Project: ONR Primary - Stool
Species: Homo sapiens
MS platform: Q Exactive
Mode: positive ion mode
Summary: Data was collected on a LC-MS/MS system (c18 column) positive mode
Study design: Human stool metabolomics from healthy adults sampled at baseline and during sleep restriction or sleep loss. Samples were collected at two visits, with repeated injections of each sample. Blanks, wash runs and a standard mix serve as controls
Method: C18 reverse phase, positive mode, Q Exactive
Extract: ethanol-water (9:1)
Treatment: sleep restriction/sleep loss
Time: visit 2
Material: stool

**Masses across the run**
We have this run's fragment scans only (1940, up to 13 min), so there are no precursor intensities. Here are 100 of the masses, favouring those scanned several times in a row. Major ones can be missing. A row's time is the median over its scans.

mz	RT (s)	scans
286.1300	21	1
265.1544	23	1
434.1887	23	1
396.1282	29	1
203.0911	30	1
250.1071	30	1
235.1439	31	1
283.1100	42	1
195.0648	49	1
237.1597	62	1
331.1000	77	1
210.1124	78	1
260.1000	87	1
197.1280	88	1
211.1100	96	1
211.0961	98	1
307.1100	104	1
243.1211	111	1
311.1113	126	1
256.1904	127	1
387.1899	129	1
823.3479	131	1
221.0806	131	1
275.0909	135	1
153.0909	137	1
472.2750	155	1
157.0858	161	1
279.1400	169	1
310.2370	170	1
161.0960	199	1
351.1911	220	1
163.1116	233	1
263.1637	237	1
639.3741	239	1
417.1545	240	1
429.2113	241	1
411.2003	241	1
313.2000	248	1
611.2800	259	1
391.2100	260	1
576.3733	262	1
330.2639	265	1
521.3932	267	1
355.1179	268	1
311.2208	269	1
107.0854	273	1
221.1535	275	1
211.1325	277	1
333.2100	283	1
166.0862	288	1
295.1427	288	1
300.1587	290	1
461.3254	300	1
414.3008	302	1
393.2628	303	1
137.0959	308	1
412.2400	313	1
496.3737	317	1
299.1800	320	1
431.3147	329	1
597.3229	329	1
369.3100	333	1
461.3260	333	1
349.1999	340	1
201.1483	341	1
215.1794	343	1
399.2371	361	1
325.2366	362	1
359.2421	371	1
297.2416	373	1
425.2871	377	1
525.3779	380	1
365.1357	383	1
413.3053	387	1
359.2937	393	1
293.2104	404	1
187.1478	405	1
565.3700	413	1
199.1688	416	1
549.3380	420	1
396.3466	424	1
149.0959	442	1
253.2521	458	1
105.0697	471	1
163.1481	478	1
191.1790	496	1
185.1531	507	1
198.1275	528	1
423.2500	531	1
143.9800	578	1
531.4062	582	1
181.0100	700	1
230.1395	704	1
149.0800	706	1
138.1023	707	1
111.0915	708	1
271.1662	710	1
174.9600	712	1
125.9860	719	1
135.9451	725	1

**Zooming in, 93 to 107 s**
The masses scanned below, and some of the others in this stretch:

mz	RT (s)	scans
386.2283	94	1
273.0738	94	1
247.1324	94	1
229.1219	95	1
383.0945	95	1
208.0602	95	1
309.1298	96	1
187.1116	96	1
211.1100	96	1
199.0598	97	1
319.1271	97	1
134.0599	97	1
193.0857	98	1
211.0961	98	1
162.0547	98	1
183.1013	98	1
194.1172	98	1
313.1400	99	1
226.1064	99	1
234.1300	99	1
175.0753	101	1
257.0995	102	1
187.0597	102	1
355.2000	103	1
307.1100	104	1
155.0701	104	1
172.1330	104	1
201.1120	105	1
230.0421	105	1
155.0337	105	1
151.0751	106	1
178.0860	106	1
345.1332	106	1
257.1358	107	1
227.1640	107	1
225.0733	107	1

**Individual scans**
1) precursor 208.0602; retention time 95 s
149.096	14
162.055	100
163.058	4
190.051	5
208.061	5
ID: Likely formula C10H9NO4 ([M+H]+, ion C10H10NO4+).
Assigned peaks:
  162.055 C9H8NO2+ (CH2O2 lost)
  190.051 C10H8NO3+ (H2O lost)
  208.061 C10H10NO4+ precursor

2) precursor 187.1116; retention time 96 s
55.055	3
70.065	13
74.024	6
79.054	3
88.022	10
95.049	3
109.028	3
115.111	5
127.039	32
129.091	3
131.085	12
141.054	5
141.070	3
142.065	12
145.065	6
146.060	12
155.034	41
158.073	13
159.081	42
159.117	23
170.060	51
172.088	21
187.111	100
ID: Mass differences fit CO to 159.117, C2H4 to 159.081, C3H6 to 145.065. Small ions: 159.117 C12H15+, 142.065 C10H8N+, 141.070 C11H9+, 131.085 C10H11+, 95.049 C6H7O+, 79.054 C6H7+, 55.055 C4H7+. No formula scored well. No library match.

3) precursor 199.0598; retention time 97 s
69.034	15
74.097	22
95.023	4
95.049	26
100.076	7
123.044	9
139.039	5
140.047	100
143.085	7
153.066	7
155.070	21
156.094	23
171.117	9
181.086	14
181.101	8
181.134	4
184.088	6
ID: Likely formula C9H10O5 ([M+H]+, ion C9H11O5+).
Ranked candidates for C9H10O5 [M+H]+:
  Syringic acid, COc1cc(C(=O)O)cc(OC)c1O, p=0.17
  3-Hydroxy-4,5-dimethoxybenzoic acid, COc1cc(C(=O)O)cc(O)c1OC, p=0.13
  none of these, p=0.70
Assigned peaks:
  69.034 C4H5O+ (C5H6O4 lost)
  95.049 C6H7O+ (C3H4O4 lost)
  123.044 C7H7O2+ (C2H4O3 lost)
  139.039 C7H7O3+ (C2H4O2 lost)
  140.047 C7H8O3+•
  155.070 C8H11O3+ (CO2 lost)

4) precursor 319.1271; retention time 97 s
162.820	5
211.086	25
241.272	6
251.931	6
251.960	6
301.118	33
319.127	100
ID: Mass differences fit H2O to 301.118. Formula candidates: C17H20FN2OS+ 0.21. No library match.

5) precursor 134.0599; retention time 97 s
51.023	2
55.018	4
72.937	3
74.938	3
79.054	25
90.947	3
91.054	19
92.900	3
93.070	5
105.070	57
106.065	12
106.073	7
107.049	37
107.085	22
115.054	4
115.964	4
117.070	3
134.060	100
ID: Likely formula C8H7NO ([M+H]+, ion C8H8NO+).
Ranked candidates:
  4-Hydroxyphenylacetonitrile, N#CCc1ccc(O)cc1 as [M+H]+, p=0.07
  1,2,3,6-Tetrahydrophthalimide, O=C1NC(=O)C2CC=CCC12 as [M+H-H2O]+, p=0.04
  Mandelonitrile, N#CC(O)c1ccccc1 as [M+H]+, p=0.04
  none of these, p=0.85
Assigned peaks:
  51.023 C4H3+ (C4H5NO lost)
  55.018 C3H3O+ (C5H5N lost)
  79.054 C6H7+ (C2HNO lost)
  91.054 C7H7+ (HNCO lost)
  106.065 C7H8N+ (CO lost)
  107.049 C7H7O+ (HCN lost)
  134.060 C8H8NO+ precursor

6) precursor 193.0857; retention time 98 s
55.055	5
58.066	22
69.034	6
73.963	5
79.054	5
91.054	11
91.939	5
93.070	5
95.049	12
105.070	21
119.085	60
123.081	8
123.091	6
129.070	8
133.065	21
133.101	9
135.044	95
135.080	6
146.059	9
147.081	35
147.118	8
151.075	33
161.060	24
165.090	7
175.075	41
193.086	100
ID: Composition C11H13O3+; not identified further.
Assigned peaks:
  55.055 C4H7+ (C7H6O3 lost)
  69.034 C4H5O+ (C7H8O2 lost)
  79.054 C6H7+ (C5H6O3 lost)
  91.054 C7H7+ (C4H6O3 lost)
  93.070 C7H9+ (C4H4O3 lost)
  95.049 C6H7O+ (C5H6O2 lost)
  105.070 C8H9+ (C3H4O3 lost)
  119.085 C9H11+ (C2H2O3 lost)
  123.081 C8H11O+ (C3H2O2 lost)
  129.070 C10H9+ (CH2O2 + H2O lost)
  133.065 C9H9O+ (C2H4O2 lost)
  135.044 C8H7O2+ (C3H6O lost)
  135.080 C9H11O+ (C2H2O2 lost)
  147.081 C10H11O+ (CH2O2 lost)
  151.075 C9H11O2+ (C2H2O lost)
  161.060 C10H9O2+ (CH4O lost)
  165.090 C10H13O2+ (CO lost)
  175.075 C11H11O2+ (H2O lost)
  193.086 C11H13O3+ precursor

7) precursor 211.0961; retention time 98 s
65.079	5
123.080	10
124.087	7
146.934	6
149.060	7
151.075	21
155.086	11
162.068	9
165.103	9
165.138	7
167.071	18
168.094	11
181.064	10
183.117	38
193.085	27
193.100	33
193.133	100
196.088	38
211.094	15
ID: Ion formula probably C11H15O4+.

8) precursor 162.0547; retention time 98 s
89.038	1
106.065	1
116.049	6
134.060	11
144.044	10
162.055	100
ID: Composition C9H8NO2+; not identified further.
Assigned peaks:
  89.038 C7H5+ (C2H3NO2 lost)
  106.065 C7H8N+ (C2O2 lost)
  116.049 C8H6N+ (CH2O2 lost)
  134.060 C8H8NO+ (CO lost)
  144.044 C9H6NO+ (H2O lost)
  162.055 C9H8NO2+ precursor

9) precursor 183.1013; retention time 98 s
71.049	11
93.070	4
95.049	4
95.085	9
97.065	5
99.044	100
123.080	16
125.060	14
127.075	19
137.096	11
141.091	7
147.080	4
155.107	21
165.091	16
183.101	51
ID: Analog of 4-Hydroxy-6-methyl-2-pyrone (Cc1cc(O)cc(=O)o1); mass difference +56.0626, +C4H8. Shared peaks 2, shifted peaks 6. That gives C10H14O3 ([M+H]+). The link is tentative.
Assigned peaks:
  71.049 C4H7O+ (C6H8O2 lost)
  99.044 C5H7O2+ (C5H8O lost)
  123.080 C8H11O+ (C2H4O2 lost)
  125.060 C7H9O2+ (C3H6O lost)
  137.096 C9H13O+ (CH2O2 lost)
  141.091 C8H13O2+ (C2H2O lost)
  155.107 C9H15O2+ (CO lost)
  165.091 C10H13O2+ (H2O lost)
  183.101 C10H15O3+ precursor

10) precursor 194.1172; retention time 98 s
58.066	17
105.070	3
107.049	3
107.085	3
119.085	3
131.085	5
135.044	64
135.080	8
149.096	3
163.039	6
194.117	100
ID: Likely formula C11H16NO2 ([M]+, ion C11H16NO2+).
Ranked candidates for C11H16NO2 [M]+:
  (4-carboxyphenyl)methyl-trimethylazanium, C[N+](C)(C)Cc1ccc(C(=O)O)cc1, p=0.51
  (3-carboxyphenyl)methyl-trimethylazanium, C[N+](C)(C)Cc1cccc(C(=O)O)c1, p=0.06
  none of these, p=0.43
Assigned peaks:
  58.066 C3H8N+ (C8H8O2 lost)
  105.070 C8H9+ (C3H7NO2 lost)
  107.049 C7H7O+ (C4H9NO lost)
  107.085 C8H11+ (C3H5NO2 lost)
  119.085 C9H11+ (C2H5NO2 lost)
  131.085 C10H11+ (CH5NO2 lost)
  135.044 C8H7O2+ (C3H9N lost)
  135.080 C9H11O+ (C2H5NO lost)
  149.096 C10H13O+ (CH3NO lost)
  194.117 C11H16NO2+ precursor

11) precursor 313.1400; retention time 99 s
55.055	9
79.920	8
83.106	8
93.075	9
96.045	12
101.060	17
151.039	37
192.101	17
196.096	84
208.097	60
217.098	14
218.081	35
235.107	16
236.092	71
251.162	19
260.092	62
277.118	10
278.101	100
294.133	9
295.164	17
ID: Ion formula probably C14H21N2O6+.
Assigned peaks:
  55.055 C4H7+
  96.045 C5H6NO+
  101.060 C5H9O2+
  151.039 C8H7O3+ (C6H14N2O3 lost)
  192.101 C11H14NO2+ (C3H7NO4 lost)
  196.096 C10H14NO3+ (C4H7NO3 lost)
  208.097 C11H14NO3+ (C3H7NO3 lost)
  217.098 C12H13N2O2+
  218.081 C12H12NO3+
  235.107 C12H15N2O3+ (C2H6O3 lost)
  236.092 C12H14NO4+ (C2H7NO2 lost)
  260.092 C14H14NO4+ (2 H2O + NH3 lost)
  277.118 C14H17N2O4+ (2 H2O lost)

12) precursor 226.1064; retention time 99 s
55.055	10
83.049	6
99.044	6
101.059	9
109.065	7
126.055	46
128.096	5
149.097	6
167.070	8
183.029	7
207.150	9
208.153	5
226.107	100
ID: Likely formula C11H15NO4 ([M+H]+, ion C11H16NO4+).
Assigned peaks:
  55.055 C4H7+ (C7H9NO4 lost)
  83.049 C5H7O+ (C6H9NO3 lost)
  99.044 C5H7O2+ (C6H9NO2 lost)
  101.059 C5H9O2+ (C6H7NO2 lost)
  109.065 C7H9O+ (C4H7NO3 lost)
  126.055 C6H8NO2+ (C5H8O2 lost)
  149.097 C10H13O+ (CH3NO3 lost)
  167.070 C9H11O3+ (C2H5NO lost)
  226.107 C11H16NO4+ precursor

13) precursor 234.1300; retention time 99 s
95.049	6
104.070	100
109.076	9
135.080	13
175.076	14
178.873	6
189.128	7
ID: No formula scored well. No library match.

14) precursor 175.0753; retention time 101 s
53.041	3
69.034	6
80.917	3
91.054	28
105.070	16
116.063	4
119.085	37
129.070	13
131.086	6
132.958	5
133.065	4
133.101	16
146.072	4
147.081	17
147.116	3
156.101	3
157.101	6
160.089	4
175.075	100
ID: Composition C11H11O2+; not identified further.
Assigned peaks:
  69.034 C4H5O+ (C7H6O lost)
  91.054 C7H7+ (C4H4O2 lost)
  105.070 C8H9+ (C3H2O2 lost)
  116.063 C9H8+•
  119.085 C9H11+ (C2O2 lost)
  129.070 C10H9+ (CH2O2 lost)
  131.086 C10H11+ (CO2 lost)
  133.065 C9H9O+ (C2H2O lost)
  146.072 C10H10O+•
  147.081 C10H11O+ (CO lost)
  175.075 C11H11O2+ precursor

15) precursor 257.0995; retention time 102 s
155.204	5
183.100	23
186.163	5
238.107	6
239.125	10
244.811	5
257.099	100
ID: Ion formula probably C10H18NaO6+. This ion alone may not settle the call.

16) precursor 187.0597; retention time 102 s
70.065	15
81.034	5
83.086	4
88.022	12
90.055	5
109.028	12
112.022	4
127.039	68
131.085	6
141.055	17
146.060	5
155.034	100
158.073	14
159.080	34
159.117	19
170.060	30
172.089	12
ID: Mass differences fit CH4O to 155.034, CH2O2 to 141.055, C2H4O2 to 127.039. Small ions: 155.034 C7H7O4+, 141.055 C7H9O3+, 127.039 C6H7O3+, 109.028 C6H5O2+. No formula scored well. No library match.

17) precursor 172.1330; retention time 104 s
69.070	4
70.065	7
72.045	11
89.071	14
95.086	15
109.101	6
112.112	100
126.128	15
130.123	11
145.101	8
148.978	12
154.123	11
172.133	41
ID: Composition C9H18NO2+; not identified further.
Assigned peaks:
  69.070 C5H9+ (C4H9NO2 lost)
  70.065 C4H8N+ (C5H10O2 lost)
  72.045 C3H6NO+ (C6H12O lost)
  95.086 C7H11+ (C2H7NO2 lost)
  109.101 C8H13+ (CH5NO2 lost)
  112.112 C7H14N+ (C2H4O2 lost)
  126.128 C8H16N+ (CH2O2 lost)
  130.123 C7H16NO+ (C2H2O lost)
  154.123 C9H16NO+ (H2O lost)
  172.133 C9H18NO2+ precursor

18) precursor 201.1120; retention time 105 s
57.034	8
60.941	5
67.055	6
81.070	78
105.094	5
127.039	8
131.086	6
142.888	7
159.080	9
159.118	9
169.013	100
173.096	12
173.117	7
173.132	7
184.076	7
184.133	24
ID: Ion formula probably C10H17O4+. This ion alone may not settle the call.

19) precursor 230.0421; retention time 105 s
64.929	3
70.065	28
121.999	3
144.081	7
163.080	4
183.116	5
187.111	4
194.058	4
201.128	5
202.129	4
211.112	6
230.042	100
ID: Ion formula probably C10H9NNaO4+. This ion alone may not settle the call.

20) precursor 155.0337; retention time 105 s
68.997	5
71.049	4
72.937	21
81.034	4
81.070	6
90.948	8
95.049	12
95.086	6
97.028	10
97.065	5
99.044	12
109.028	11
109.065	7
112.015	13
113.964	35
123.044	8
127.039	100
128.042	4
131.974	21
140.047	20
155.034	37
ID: Likely formula C7H6O4 ([M+H]+, ion C7H7O4+).
Assigned peaks:
  68.997 C3HO2+ (C4H6O2 lost)
  71.049 C4H7O+ (C3O3 lost)
  81.034 C5H5O+ (C2H2O3 lost)
  97.028 C5H5O2+ (C2H2O2 lost)
  99.044 C5H7O2+ (C2O2 lost)
  109.028 C6H5O2+ (CH2O2 lost)
  112.015 C5H4O3+•
  127.039 C6H7O3+ (CO lost)
  155.034 C7H7O4+ precursor

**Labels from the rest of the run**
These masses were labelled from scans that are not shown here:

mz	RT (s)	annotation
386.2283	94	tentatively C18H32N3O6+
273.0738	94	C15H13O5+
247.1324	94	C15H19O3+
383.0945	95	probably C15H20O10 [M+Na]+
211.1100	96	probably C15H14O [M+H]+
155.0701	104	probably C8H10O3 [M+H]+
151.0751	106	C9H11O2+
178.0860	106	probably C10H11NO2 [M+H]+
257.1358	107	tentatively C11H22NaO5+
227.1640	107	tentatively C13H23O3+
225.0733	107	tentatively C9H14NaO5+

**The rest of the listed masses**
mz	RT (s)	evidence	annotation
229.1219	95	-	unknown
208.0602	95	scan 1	probably C10H9NO4 [M+H]+
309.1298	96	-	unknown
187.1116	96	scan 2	unknown
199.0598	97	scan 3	probably C9H10O5 [M+H]+
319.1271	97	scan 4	unknown
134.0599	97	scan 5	probably C8H7NO [M+H]+
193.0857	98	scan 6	C11H13O3+
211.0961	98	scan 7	tentatively C11H15O4+
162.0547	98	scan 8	C9H8NO2+
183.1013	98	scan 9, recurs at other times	probably C10H14O3 [M+H]+ (perhaps background, or a peak's tail)
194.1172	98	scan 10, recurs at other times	probably C11H16NO2 [M]+ (perhaps background, or a peak's tail)
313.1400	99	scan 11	tentatively C14H21N2O6+
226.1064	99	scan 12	probably C11H15NO4 [M+H]+
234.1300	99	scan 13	unknown
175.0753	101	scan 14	C11H11O2+
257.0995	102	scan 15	tentatively C10H18NaO6+
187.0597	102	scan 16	unknown
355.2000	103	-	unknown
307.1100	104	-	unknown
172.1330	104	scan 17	C9H18NO2+
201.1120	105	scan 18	tentatively C10H17O4+
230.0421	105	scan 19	tentatively C10H9NNaO4+
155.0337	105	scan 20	probably C7H6O4 [M+H]+
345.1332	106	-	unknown